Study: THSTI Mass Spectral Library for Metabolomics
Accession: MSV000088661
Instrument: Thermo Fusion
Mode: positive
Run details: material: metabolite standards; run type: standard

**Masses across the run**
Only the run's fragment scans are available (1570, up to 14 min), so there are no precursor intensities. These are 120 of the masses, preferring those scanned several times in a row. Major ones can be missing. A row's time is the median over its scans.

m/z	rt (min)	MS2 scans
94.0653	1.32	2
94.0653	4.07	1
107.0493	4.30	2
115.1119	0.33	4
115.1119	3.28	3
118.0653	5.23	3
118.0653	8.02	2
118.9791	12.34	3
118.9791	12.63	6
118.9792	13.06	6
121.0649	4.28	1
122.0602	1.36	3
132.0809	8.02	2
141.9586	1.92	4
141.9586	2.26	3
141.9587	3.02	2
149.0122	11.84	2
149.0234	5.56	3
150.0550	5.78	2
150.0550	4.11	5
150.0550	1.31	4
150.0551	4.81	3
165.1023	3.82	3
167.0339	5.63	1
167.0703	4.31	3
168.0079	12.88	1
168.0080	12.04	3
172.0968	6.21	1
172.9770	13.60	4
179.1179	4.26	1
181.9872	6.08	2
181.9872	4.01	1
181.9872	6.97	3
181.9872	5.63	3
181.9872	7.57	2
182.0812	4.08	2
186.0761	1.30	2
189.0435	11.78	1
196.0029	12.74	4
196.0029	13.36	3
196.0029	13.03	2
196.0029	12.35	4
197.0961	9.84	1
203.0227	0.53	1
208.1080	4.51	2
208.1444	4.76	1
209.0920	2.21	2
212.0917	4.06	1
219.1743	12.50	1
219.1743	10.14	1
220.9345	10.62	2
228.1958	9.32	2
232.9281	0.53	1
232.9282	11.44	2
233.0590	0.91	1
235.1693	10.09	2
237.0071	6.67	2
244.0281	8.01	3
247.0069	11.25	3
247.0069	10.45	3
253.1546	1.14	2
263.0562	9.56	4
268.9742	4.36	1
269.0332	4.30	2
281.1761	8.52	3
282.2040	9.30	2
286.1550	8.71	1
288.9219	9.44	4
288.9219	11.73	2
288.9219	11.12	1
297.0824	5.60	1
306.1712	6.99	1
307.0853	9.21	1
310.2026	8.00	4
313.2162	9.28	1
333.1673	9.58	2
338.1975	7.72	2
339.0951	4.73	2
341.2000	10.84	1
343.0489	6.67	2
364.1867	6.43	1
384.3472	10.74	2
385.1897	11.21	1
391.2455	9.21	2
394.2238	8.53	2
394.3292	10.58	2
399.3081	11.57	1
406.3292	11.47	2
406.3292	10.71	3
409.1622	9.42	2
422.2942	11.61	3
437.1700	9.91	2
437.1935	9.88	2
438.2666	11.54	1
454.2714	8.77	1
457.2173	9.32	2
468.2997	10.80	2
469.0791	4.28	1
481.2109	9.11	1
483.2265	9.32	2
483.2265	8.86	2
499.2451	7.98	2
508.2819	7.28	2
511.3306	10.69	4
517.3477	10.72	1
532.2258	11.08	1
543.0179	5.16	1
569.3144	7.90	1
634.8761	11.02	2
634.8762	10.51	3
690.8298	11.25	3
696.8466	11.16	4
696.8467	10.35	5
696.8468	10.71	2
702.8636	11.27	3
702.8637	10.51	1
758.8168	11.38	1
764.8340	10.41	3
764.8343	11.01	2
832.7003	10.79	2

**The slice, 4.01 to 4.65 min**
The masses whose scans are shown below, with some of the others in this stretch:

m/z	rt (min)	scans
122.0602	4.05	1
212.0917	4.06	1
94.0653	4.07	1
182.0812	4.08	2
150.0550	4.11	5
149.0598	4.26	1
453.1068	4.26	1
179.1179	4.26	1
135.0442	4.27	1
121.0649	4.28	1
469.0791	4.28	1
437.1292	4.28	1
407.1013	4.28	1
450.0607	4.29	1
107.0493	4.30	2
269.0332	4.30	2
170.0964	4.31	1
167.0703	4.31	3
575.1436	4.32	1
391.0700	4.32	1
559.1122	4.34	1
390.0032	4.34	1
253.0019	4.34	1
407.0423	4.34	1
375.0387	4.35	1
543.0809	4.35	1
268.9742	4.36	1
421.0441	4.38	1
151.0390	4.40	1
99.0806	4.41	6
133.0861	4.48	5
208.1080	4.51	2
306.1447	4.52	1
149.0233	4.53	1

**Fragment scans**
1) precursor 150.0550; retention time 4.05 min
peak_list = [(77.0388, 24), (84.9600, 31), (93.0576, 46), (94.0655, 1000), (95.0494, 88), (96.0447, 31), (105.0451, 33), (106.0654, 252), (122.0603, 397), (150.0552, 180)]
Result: Ion formula C8H8NO2+; adduct and structure open. Confidence 1.00.
Peak assignments: 150.0552 C8H8NO2+ precursor; 122.0603 C7H8NO+; 106.0654 C7H8N+; 95.0494 C6H7O+; 94.0655 C6H8N+

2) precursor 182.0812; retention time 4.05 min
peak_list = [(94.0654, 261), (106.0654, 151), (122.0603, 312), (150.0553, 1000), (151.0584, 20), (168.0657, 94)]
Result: C9H12NO3+; most likely C9H11NO3 as [M+H]+. No structure assigned. Confidence 0.98.
Peak assignments: 168.0657 C8H10NO3+; 150.0553 C8H8NO2+; 122.0603 C7H8NO+; 106.0654 C7H8N+; 94.0654 C6H8N+
Candidates for C9H11NO3 [M+H]+, with the chance of each: 3-hydroxy-5-(methoxymethyl)-2-methylpyridine-4-carbaldehyde, COCc1cnc(C)c(O)c1C=O: 0.13; 1-methoxy-6-methyl-1,3-dihydrofuro[3,4-c]pyridin-7-ol, COC1OCc2cnc(C)c(O)c21: 0.07; not listed: 0.80

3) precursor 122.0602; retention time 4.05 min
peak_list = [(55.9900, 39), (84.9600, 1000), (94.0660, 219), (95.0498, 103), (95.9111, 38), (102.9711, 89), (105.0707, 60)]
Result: C7H8NO+; most likely C7H7NO as [M+H]+. No structure assigned. Much of the strong signal is not assigned to this ion.

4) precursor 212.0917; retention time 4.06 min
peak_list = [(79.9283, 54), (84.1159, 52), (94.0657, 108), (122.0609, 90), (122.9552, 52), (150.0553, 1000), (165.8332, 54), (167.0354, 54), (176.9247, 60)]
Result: C10H14NO4+; most likely C10H13NO4 as [M+H]+. No structure assigned. Confidence 0.89.
Peak assignments: 150.0553 C8H8NO2+; 122.0609 C7H8NO+; 94.0657 C6H8N+

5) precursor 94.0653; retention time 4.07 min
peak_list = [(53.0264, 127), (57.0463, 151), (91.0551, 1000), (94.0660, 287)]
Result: Best ion formula, uncertain: C6H8N+. Much of the strong signal is not assigned to this ion.

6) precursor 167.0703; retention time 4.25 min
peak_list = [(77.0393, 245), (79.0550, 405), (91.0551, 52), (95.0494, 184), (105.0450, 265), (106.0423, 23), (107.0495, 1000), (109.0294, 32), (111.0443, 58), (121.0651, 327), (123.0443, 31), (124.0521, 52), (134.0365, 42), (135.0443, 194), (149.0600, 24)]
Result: Ion formula C9H11O3+; adduct and structure open. Confidence 1.00.
Peak assignments: 135.0443 C8H7O2+; 121.0651 C8H9O+; 111.0443 C6H7O2+; 107.0495 C7H7O+; 95.0494 C6H7O+; 91.0551 C7H7+; 79.0550 C6H7+; 77.0393 C6H5+

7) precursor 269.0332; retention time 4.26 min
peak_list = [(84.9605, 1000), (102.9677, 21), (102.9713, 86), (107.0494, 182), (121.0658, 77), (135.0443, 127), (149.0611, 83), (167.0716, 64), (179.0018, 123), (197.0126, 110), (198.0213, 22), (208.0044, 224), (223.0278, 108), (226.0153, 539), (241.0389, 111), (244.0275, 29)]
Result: Precursor loses CO to 241.0389, CH2O2 to 223.0278. By mass alone: 107.0494 C7H7O+.

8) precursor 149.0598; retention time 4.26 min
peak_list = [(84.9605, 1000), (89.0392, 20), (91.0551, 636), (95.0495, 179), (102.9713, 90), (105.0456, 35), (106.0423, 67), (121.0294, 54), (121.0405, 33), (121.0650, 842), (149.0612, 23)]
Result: Ion formula C9H9O2+; adduct and structure open. Confidence 0.98.
Peak assignments: 149.0612 C9H9O2+ precursor; 121.0650 C8H9O+; 121.0294 C7H5O2+; 95.0495 C6H7O+; 91.0551 C7H7+
Candidates, with the chance of each: 3-Methoxyphenylacetic acid, COc1cccc(CC(=O)O)c1 as [M+H-H2O]+: 0.21; 4-cyclopropylcyclohexa-3,5-diene-1,2-dione, O=C1C=CC(C2CC2)=CC1=O as [M+H]+: 0.07; 1,3-dihydro-2-benzofuran-1-carbaldehyde, O=CC1OCc2ccccc21 as [M+H]+: 0.03; not listed: 0.69

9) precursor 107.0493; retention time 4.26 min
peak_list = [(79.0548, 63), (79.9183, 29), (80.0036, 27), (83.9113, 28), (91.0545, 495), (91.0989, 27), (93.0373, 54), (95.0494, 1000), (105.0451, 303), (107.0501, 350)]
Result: Ion formula C7H7O+; adduct and structure open. Confidence 1.00.
Peak assignments: 79.0548 C6H7+

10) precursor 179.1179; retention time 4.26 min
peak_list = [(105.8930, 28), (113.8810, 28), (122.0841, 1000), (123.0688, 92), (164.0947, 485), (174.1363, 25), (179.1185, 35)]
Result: Ion formula C10H15N2O+; adduct and structure open. Confidence 0.94. Likely class: Benzene and substituted derivatives.
Peak assignments: 179.1185 C10H15N2O+ precursor; 164.0947 C9H12N2O+•; 122.0841 C7H10N2+•

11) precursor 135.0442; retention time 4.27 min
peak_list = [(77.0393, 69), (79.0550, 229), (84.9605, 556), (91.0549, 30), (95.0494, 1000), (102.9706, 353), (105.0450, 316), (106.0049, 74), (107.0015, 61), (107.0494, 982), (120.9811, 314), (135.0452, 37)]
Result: Ion formula C8H7O2+; adduct and structure open. Confidence 1.00.
Peak assignments: 135.0452 C8H7O2+ precursor; 107.0494 C7H7O+; 79.0550 C6H7+; 77.0393 C6H5+

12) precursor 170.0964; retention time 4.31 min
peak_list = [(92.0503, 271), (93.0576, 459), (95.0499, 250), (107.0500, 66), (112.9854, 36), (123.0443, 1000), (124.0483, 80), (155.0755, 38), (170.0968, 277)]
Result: Ion formula C12H12N+; adduct and structure open. Much of the strong signal is not assigned to this ion.

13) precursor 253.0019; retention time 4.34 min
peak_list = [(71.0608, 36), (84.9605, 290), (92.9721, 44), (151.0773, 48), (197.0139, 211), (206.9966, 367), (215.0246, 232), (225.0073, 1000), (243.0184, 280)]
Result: Reads as metal adduct ion. Confidence 0.79.

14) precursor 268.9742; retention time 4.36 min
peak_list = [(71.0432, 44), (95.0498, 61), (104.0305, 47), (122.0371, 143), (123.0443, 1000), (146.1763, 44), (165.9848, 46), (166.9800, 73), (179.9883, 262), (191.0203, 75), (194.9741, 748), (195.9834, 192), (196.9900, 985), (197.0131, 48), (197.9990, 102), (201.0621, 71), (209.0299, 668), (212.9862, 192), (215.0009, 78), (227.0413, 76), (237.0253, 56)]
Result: Precursor loses C2H2O3 to 194.9741.

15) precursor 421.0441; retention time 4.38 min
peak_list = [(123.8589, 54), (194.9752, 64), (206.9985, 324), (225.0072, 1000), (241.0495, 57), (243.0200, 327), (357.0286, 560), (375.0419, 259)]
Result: Precursor loses CH2O2 + H2O to 357.0286. Formula candidates: C18H18N2O4PS2+ 0.14.

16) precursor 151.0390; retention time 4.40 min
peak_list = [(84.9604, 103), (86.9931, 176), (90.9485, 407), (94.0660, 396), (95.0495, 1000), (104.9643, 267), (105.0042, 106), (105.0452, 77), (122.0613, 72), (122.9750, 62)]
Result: Best ion formula, uncertain: C8H7O3+. Much of the strong signal is not assigned to this ion.

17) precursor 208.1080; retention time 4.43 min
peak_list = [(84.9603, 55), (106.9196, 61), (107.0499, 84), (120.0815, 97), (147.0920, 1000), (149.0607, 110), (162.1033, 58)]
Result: C10H14N3O2+; most likely C10H13N3O2 as [M+H]+. No structure assigned. Confidence 0.88.
Peak assignments: 162.1033 C9H12N3+; 149.0607 C9H9O2+; 147.0920 C9H11N2+; 120.0815 C8H10N+; 107.0499 C7H7O+

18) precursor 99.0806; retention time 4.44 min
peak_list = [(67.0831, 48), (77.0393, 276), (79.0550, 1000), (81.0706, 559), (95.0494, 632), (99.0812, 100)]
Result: C6H11O+; most likely C6H10O as [M+H]+. No structure assigned.

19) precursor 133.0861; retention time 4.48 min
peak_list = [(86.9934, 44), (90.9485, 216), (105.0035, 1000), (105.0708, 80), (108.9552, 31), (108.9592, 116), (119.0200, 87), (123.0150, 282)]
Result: Best ion formula, uncertain: C6H13O3+. Much of the strong signal is not assigned to this ion.

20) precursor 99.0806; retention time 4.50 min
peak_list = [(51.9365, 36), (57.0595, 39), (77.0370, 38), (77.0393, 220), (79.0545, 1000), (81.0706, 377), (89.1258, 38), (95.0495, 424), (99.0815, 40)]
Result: C6H11O+; most likely C6H10O as [M+H]+. No structure assigned.

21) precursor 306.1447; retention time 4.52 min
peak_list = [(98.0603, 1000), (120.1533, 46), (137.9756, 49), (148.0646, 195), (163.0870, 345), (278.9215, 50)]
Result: Best ion formula, uncertain: C15H20N3O4+. Confidence 0.52.
Peak assignments: 163.0870 C9H11N2O+; 98.0603 C5H8NO+

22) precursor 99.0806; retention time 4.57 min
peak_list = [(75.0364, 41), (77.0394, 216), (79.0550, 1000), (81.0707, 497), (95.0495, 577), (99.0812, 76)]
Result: C6H11O+; most likely C6H10O as [M+H]+. No structure assigned.

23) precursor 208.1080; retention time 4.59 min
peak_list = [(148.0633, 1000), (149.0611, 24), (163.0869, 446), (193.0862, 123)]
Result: C10H14N3O2+; most likely C10H13N3O2 as [M+H]+. No structure assigned. Confidence 0.90.
Peak assignments: 163.0869 C9H11N2O+; 148.0633 C8H8N2O+•

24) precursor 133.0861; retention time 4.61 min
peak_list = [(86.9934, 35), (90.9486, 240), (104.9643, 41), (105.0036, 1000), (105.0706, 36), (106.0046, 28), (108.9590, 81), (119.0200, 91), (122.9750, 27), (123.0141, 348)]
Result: Best ion formula, uncertain: C6H13O3+. Much of the strong signal is not assigned to this ion.

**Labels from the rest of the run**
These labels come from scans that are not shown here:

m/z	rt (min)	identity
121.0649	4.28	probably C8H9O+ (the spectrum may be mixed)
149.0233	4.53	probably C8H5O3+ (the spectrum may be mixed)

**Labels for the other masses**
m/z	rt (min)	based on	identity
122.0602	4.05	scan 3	probably C7H7NO [M+H]+ (the spectrum may be mixed)
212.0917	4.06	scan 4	probably C10H13NO4 [M+H]+
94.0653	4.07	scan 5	tentatively C6H8N+ (the spectrum may be mixed)
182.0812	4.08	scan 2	probably C9H11NO3 [M+H]+
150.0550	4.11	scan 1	C8H8NO2+
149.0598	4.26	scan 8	C9H9O2+
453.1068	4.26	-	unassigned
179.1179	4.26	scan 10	C10H15N2O+
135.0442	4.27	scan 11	C8H7O2+
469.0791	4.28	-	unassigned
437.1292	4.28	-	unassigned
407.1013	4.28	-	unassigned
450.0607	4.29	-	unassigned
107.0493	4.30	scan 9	C7H7O+
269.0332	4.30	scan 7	unassigned
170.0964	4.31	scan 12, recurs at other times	probably C12H12N+ (the spectrum may be mixed) (perhaps background, or a peak's tail)
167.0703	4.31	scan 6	C9H11O3+
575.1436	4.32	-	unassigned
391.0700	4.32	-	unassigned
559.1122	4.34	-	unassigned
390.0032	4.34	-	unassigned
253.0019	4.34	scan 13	probably a metal adduct ion
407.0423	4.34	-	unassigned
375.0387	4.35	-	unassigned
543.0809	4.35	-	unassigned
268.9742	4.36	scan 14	unassigned
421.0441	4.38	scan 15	unassigned
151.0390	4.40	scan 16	tentatively C8H7O3+ (the spectrum may be mixed)
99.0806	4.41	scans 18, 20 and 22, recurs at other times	probably C6H10O [M+H]+ (perhaps background, or a peak's tail)
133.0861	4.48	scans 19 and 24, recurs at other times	tentatively C6H13O3+ (the spectrum may be mixed) (perhaps background, or a peak's tail)
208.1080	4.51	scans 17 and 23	probably C10H13N3O2 [M+H]+
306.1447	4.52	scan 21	tentatively C15H20N3O4+